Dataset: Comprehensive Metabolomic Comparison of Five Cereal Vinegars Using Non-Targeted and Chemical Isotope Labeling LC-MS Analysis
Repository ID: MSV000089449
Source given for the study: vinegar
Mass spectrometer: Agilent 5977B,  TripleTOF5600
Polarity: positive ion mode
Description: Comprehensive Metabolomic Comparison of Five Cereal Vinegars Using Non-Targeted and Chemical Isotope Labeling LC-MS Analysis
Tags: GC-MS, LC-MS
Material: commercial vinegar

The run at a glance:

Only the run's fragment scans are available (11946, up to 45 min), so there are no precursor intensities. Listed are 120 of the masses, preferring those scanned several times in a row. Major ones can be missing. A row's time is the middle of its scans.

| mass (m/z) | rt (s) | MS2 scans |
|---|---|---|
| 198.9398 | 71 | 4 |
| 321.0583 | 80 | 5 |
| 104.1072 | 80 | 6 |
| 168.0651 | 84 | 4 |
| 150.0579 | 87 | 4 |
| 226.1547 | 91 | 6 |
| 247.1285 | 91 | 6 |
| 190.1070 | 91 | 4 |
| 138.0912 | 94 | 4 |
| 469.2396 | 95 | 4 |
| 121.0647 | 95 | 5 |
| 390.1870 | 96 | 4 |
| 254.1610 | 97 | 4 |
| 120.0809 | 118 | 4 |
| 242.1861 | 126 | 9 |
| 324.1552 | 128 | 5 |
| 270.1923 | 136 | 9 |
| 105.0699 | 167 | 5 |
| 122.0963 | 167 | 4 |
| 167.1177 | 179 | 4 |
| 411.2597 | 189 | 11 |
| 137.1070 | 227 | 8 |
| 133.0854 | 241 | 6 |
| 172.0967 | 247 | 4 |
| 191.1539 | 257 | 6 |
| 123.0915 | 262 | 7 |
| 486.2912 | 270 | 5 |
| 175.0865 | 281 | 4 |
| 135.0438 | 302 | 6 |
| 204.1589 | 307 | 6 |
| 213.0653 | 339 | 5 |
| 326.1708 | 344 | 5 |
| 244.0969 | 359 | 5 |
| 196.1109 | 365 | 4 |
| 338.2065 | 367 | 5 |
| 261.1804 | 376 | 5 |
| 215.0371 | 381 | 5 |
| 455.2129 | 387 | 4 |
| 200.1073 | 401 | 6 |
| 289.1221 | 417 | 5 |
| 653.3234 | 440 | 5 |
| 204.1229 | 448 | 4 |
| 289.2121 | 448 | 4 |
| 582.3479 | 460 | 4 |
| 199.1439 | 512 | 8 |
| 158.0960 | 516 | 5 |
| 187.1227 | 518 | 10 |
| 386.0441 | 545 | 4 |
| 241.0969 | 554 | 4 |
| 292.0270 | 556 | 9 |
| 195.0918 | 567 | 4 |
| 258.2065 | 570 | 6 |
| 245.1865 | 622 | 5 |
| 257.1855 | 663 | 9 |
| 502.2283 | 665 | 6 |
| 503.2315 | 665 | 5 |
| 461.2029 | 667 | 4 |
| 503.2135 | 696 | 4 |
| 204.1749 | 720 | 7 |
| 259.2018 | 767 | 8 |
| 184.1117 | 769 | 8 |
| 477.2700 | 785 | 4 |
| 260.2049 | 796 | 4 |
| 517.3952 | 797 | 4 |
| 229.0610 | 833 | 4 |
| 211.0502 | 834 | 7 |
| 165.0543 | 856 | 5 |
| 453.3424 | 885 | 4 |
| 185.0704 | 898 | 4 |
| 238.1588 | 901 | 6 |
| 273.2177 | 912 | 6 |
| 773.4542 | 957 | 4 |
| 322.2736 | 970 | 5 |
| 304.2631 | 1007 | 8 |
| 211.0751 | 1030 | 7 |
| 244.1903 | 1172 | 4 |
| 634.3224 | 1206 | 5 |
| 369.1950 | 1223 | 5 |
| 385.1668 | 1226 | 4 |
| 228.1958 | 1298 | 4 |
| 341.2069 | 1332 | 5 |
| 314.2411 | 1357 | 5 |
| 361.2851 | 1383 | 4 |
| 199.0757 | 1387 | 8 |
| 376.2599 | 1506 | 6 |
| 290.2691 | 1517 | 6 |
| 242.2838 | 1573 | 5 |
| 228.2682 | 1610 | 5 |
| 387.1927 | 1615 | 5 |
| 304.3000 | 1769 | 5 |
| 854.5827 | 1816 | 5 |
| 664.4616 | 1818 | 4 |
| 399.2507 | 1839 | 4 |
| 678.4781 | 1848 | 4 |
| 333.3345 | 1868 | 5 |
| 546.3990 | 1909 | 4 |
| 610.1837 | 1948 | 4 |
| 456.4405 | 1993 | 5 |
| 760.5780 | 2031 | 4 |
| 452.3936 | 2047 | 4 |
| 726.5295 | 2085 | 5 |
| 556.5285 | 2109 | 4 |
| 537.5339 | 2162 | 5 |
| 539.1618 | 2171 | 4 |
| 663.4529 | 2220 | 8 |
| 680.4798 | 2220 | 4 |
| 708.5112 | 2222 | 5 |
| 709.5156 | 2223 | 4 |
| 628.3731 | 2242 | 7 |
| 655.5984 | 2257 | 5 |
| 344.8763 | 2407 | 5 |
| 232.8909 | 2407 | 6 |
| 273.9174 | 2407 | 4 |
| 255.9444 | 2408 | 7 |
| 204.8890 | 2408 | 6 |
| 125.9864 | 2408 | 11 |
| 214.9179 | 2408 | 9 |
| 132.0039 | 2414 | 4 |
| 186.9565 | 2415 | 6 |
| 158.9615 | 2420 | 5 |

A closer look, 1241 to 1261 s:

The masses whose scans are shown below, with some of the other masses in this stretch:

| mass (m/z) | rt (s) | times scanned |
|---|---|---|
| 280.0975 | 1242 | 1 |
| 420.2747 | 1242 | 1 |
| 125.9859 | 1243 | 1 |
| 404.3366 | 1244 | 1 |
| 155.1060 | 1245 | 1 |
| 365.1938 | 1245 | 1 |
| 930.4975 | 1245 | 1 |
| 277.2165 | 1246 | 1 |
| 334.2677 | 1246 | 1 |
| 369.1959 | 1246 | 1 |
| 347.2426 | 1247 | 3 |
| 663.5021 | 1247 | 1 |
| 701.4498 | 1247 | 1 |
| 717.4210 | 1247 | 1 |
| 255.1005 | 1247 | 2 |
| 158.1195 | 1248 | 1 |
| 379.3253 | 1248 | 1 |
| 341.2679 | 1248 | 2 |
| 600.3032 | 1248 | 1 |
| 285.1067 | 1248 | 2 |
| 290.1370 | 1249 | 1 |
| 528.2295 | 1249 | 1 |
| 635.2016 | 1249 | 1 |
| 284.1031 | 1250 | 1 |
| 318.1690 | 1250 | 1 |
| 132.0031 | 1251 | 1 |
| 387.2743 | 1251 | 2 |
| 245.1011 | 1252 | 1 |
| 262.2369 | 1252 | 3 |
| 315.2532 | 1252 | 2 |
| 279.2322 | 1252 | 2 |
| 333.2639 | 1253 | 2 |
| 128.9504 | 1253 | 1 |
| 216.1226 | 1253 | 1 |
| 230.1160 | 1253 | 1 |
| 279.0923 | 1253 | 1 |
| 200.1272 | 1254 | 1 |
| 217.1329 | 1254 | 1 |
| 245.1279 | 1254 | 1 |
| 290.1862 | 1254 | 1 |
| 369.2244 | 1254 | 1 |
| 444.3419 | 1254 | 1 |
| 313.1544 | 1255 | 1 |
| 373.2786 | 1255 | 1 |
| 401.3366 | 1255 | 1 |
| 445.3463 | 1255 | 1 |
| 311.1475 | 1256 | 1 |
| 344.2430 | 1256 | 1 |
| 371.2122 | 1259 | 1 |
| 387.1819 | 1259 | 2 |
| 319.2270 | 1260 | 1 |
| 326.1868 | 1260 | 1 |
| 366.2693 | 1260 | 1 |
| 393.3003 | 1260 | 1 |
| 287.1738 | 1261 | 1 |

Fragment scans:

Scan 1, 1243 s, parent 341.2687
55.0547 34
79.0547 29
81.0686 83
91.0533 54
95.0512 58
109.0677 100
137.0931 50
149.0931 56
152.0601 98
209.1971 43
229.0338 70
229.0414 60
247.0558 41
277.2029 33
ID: Tentative composition C20H37O4+.

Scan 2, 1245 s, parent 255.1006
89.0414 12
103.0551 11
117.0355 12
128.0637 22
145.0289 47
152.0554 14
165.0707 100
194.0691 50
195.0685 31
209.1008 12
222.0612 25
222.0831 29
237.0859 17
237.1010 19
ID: Composition C16H15O3+; not identified further. Some main peaks are unassigned, so the spectrum may be mixed.

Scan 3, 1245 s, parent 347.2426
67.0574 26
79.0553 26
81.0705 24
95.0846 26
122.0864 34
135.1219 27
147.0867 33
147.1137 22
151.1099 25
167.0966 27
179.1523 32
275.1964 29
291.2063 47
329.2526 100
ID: Fragments with one fitting formula: 81.0705 C6H9+, 79.0553 C6H7+.

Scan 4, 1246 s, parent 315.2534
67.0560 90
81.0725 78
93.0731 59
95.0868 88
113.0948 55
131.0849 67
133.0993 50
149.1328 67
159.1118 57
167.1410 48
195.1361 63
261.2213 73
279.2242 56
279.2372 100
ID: Composition C18H35O4+; not identified further. This scan alone may not settle the call. Some main peaks are unassigned, so the spectrum may be mixed.

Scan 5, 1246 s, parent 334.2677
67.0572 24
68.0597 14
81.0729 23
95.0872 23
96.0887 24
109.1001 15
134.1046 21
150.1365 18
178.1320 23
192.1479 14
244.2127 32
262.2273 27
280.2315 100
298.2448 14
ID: Unassigned.

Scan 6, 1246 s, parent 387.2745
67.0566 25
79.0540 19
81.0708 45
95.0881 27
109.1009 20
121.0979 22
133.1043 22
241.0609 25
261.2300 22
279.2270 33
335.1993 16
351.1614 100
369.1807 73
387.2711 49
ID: Fragments with one fitting formula: 109.1009 C8H13+, 81.0708 C6H9+, 79.0540 C6H7+.

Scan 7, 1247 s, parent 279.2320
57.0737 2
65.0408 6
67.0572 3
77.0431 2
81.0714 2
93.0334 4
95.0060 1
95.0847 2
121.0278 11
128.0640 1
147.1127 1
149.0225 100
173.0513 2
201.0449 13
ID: Composition C18H31O2+; not identified further. This scan alone may not settle the call. Some main peaks are unassigned, so the spectrum may be mixed.

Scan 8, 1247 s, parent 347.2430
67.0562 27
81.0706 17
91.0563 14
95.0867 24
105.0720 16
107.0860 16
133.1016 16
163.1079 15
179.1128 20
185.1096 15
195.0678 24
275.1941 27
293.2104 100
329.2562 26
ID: Tentative composition C18H35O6+.

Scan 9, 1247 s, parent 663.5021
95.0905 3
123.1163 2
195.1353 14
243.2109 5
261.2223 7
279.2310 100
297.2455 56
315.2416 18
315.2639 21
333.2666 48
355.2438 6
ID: Formula candidates: C35H72N2O7P+, score 0.15.

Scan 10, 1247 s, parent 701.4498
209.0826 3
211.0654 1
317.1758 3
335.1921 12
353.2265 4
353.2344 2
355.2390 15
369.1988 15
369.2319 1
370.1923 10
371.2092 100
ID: Formula candidates: C39H67NaO7P+, score 0.09.

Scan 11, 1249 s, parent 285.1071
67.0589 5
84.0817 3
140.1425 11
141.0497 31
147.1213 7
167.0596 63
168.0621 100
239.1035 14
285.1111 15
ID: Tentative composition C15H14N3O3+. What was isolated is the M+1 isotope of that ion.

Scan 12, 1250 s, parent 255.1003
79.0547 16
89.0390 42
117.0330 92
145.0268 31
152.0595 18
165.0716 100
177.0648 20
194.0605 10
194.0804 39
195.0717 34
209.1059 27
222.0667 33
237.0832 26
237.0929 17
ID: Tentative composition C16H15O3+. This scan alone may not settle the call. Some main peaks are unassigned, so the spectrum may be mixed.

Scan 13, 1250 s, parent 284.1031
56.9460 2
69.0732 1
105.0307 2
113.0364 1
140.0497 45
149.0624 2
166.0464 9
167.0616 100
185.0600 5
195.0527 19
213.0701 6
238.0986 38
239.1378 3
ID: Ion C15H14N3O3+, likely [M+H]+ of C15H13N3O3; structure open.
Assigned peaks: 238.0986 = C14H12N3O+ loss of CH2O2; 185.0600 = C12H9O2+ loss of C3H5N3O; 167.0616 = C11H7N2+ loss of C4H7NO3; 140.0497 = C10H6N+ loss of C5H8N2O3
Structure candidates for C15H13N3O3 [M+H]+, most likely first: 2-(9H-pyrido[3,4-b]indole-3-carbonylamino)propanoic acid, CC(NC(=O)c1cc2c(cn1)[nH]c1ccccc12)C(=O)O, p=37%; CC(NC(=O)c1nccc2c1[nH]c1ccccc12)C(=O)O (in silico), p=5%; not listed, p=58%

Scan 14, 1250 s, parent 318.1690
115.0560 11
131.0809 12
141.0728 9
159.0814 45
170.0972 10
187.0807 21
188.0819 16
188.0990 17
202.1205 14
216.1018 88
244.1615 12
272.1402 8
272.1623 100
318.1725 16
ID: Tentative composition C18H24NO4+. This scan alone may not settle the call.

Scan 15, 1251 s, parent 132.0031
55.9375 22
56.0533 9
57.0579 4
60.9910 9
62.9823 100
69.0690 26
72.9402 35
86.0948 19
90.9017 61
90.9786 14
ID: Reads as inorganic or metal-containing ion.

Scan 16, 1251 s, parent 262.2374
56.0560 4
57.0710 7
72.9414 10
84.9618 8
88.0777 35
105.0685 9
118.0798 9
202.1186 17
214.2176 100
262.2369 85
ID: Ion C14H32NO3+, likely [M+H]+ of C14H31NO3; structure open. This scan alone may not settle the call.
Assigned peaks: 262.2369 = precursor; 214.2176 = C13H28NO+ loss of CH4O2; 57.0710 = C4H9+
Structure candidates for C14H31NO3 [M+H]+, most likely first: N,N-bis(2-hydroxyethyl)decan-1-amine oxide, CCCCCCCCCC[N+]([O-])(CCO)CCO, p=31%; not listed, p=69%

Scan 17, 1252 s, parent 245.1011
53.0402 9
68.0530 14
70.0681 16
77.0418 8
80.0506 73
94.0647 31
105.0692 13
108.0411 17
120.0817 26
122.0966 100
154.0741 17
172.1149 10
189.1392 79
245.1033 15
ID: Fragments with one fitting formula: 122.0966 C8H12N+, 120.0817 C8H10N+, 94.0647 C6H8N+, 80.0506 C5H6N+.

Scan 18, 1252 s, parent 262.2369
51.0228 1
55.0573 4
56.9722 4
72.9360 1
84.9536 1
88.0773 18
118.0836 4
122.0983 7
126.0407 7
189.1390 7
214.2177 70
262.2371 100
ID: [M+H]+ of C14H31NO3; a weak lead is N,N-bis(2-hydroxyethyl)decan-1-amine oxide, CCCCCCCCCC[N+]([O-])(CCO)CCO or something close to it. This scan alone may not settle the call.
Assigned peaks: 262.2371 = precursor; 214.2177 = C13H28NO+ loss of CH4O2

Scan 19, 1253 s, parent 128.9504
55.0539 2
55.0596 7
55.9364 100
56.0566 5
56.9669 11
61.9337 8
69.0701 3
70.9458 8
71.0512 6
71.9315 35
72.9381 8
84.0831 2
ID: Reads as inorganic or metal-containing ion.

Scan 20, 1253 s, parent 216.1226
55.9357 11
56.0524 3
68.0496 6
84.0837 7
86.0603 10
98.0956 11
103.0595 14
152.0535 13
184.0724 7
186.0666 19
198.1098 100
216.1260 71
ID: Fragments with one fitting formula: 98.0956 C6H12N+, 86.0603 C4H8NO+, 68.0496 C4H6N+.

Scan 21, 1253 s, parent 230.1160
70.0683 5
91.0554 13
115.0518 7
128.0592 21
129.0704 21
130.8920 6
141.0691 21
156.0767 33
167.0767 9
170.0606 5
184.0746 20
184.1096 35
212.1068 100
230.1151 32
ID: Tentative composition C14H16NO2+. This spectrum alone may not be enough to confirm it.
Assigned peaks: 212.1068 = C14H14NO+ loss of H2O; 170.0606 = C11H8NO+ loss of C3H8O; 141.0691 = C11H9+ loss of C3H7NO2; 129.0704 = C10H9+ loss of C4H7NO2; 91.0554 = C7H7+ loss of C7H9NO2

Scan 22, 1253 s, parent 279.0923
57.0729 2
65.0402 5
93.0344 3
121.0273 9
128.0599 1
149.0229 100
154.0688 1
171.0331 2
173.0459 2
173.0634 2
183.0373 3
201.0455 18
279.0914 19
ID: Composition C18H16OP+; not identified further. Some main peaks are unassigned, so the spectrum may be mixed.

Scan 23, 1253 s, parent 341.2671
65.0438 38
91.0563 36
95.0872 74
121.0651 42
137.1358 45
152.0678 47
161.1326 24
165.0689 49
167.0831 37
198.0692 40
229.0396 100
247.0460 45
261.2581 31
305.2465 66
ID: Precursor loses 2 H2O to 305.2465.

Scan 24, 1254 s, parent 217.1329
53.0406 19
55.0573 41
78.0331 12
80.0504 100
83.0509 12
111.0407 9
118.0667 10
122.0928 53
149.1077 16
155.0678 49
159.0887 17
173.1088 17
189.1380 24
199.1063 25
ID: Precursor loses CO to 189.1380. Fragments with one fitting formula: 149.1077 C9H13N2+, 80.0504 C5H6N+.

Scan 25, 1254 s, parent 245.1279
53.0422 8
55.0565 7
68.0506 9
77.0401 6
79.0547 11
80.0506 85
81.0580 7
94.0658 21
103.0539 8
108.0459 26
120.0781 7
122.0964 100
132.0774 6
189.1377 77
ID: Ion C14H17N2O2+, likely [M+H]+ of C14H16N2O2; structure open. This scan alone may not settle the call.
Assigned peaks: 122.0964 = C8H12N+ loss of C6H5NO2; 103.0539 = C8H7+ loss of C6H10N2O2; 94.0658 = C6H8N+ loss of C8H9NO2; 80.0506 = C5H6N+ loss of C9H11NO2; 79.0547 = C6H7+ loss of C8H10N2O2; 68.0506 = C4H6N+ loss of C10H11NO2

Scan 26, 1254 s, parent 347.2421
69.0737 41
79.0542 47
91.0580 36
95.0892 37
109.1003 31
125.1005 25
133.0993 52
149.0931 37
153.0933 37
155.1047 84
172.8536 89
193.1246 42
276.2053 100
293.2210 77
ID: Fragments with one fitting formula: 79.0542 C6H7+.

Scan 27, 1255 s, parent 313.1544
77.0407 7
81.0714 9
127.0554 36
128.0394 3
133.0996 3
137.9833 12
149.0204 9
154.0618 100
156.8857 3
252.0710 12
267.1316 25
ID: Tentative composition C18H21N2O3+.
Assigned peaks: 154.0618 = C8H10O3+•; 127.0554 = C10H7+ loss of C8H14N2O3

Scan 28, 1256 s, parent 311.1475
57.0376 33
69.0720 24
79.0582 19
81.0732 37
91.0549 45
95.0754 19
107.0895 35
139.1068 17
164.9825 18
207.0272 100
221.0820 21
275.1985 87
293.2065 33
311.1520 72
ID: Fragments with one fitting formula: 91.0549 C7H7+.

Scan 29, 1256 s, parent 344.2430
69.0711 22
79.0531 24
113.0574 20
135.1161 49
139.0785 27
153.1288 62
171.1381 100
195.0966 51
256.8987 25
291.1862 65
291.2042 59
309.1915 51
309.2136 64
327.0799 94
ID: Tentative composition C18H34NO5+. Some main peaks are unassigned, so the spectrum may be mixed.

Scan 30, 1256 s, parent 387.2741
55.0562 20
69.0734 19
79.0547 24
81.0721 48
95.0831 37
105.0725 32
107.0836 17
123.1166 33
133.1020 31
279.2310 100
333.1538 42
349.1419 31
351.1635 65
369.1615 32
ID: Tentative composition C21H39O6+. Some main peaks are unassigned, so the spectrum may be mixed.

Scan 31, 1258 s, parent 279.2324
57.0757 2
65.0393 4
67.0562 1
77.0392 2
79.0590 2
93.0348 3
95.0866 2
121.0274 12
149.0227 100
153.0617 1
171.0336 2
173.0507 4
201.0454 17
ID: Composition C18H31O2+; not identified further. This scan alone may not settle the call. Some main peaks are unassigned, so the spectrum may be mixed.

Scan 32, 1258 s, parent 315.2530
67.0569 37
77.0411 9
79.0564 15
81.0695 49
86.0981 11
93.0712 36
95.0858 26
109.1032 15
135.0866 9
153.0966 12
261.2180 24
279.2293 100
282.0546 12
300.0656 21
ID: Fragments with one fitting formula: 95.0858 C7H11+, 93.0712 C7H9+, 81.0695 C6H9+.

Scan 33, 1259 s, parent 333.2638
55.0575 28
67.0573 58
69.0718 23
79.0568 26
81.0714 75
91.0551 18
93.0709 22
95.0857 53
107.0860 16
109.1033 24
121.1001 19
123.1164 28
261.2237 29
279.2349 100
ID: Tentative composition C18H37O5+. This ion alone may not settle the call.

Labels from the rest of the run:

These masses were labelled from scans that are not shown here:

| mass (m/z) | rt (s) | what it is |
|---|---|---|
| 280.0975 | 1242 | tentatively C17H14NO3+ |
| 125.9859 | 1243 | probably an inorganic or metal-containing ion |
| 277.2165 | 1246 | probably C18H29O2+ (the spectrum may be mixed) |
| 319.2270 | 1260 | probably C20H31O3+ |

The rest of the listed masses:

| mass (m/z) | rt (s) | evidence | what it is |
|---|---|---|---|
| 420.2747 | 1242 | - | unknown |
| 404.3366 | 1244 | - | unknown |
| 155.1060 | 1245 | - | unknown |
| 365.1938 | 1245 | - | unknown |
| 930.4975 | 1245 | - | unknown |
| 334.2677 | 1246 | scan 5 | unknown |
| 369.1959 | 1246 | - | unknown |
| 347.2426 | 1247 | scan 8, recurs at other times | tentatively C18H35O6+ (perhaps background, or a peak's tail) |
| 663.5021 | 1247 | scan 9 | unknown |
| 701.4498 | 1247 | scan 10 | unknown |
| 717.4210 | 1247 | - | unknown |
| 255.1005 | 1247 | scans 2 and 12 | probably C16H15O3+ (the spectrum may be mixed) |
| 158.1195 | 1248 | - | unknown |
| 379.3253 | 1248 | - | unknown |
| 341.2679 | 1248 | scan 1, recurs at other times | tentatively C20H37O4+ (perhaps background, or a peak's tail) |
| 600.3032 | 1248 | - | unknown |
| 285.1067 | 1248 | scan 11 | perhaps an isotope peak of C15H14N3O3+ |
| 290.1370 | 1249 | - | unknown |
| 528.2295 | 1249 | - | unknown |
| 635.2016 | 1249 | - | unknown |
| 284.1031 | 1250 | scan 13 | probably C15H13N3O3 [M+H]+ |
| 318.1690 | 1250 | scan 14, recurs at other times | tentatively C18H24NO4+ (perhaps background, or a peak's tail) |
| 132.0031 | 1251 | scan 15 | probably an inorganic or metal-containing ion |
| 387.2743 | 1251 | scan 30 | tentatively C21H39O6+ (the spectrum may be mixed) |
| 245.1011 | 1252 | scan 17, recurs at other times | unknown (perhaps background, or a peak's tail) |
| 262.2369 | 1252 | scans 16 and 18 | tentatively N,N-bis(2-hydroxyethyl)decan-1-amine oxide or an isomer, C14H31NO3 [M+H]+, usually a lab contaminant |
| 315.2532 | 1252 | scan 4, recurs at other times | probably C18H35O4+ (the spectrum may be mixed) (perhaps background, or a peak's tail) |
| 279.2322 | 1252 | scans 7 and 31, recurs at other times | probably C18H31O2+ (the spectrum may be mixed) (perhaps background, or a peak's tail) |
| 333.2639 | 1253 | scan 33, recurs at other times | tentatively C18H37O5+ (perhaps background, or a peak's tail) |
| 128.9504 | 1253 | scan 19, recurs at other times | probably an inorganic or metal-containing ion (perhaps background, or a peak's tail) |
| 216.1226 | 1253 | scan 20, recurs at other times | unknown (perhaps background, or a peak's tail) |
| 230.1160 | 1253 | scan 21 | tentatively C14H16NO2+ |
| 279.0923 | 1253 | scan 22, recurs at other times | probably C18H16OP+ (the spectrum may be mixed) (perhaps background, or a peak's tail) |
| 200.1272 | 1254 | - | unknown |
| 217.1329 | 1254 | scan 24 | unknown |
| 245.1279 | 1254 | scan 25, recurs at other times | probably C14H16N2O2 [M+H]+ (perhaps background, or a peak's tail) |
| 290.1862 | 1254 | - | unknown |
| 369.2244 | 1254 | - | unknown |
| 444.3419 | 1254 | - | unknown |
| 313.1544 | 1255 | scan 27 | tentatively C18H21N2O3+ |
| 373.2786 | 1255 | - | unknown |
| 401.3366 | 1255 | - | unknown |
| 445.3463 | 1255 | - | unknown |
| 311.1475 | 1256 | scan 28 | unknown |
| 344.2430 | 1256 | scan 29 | tentatively C18H34NO5+ (the spectrum may be mixed) |
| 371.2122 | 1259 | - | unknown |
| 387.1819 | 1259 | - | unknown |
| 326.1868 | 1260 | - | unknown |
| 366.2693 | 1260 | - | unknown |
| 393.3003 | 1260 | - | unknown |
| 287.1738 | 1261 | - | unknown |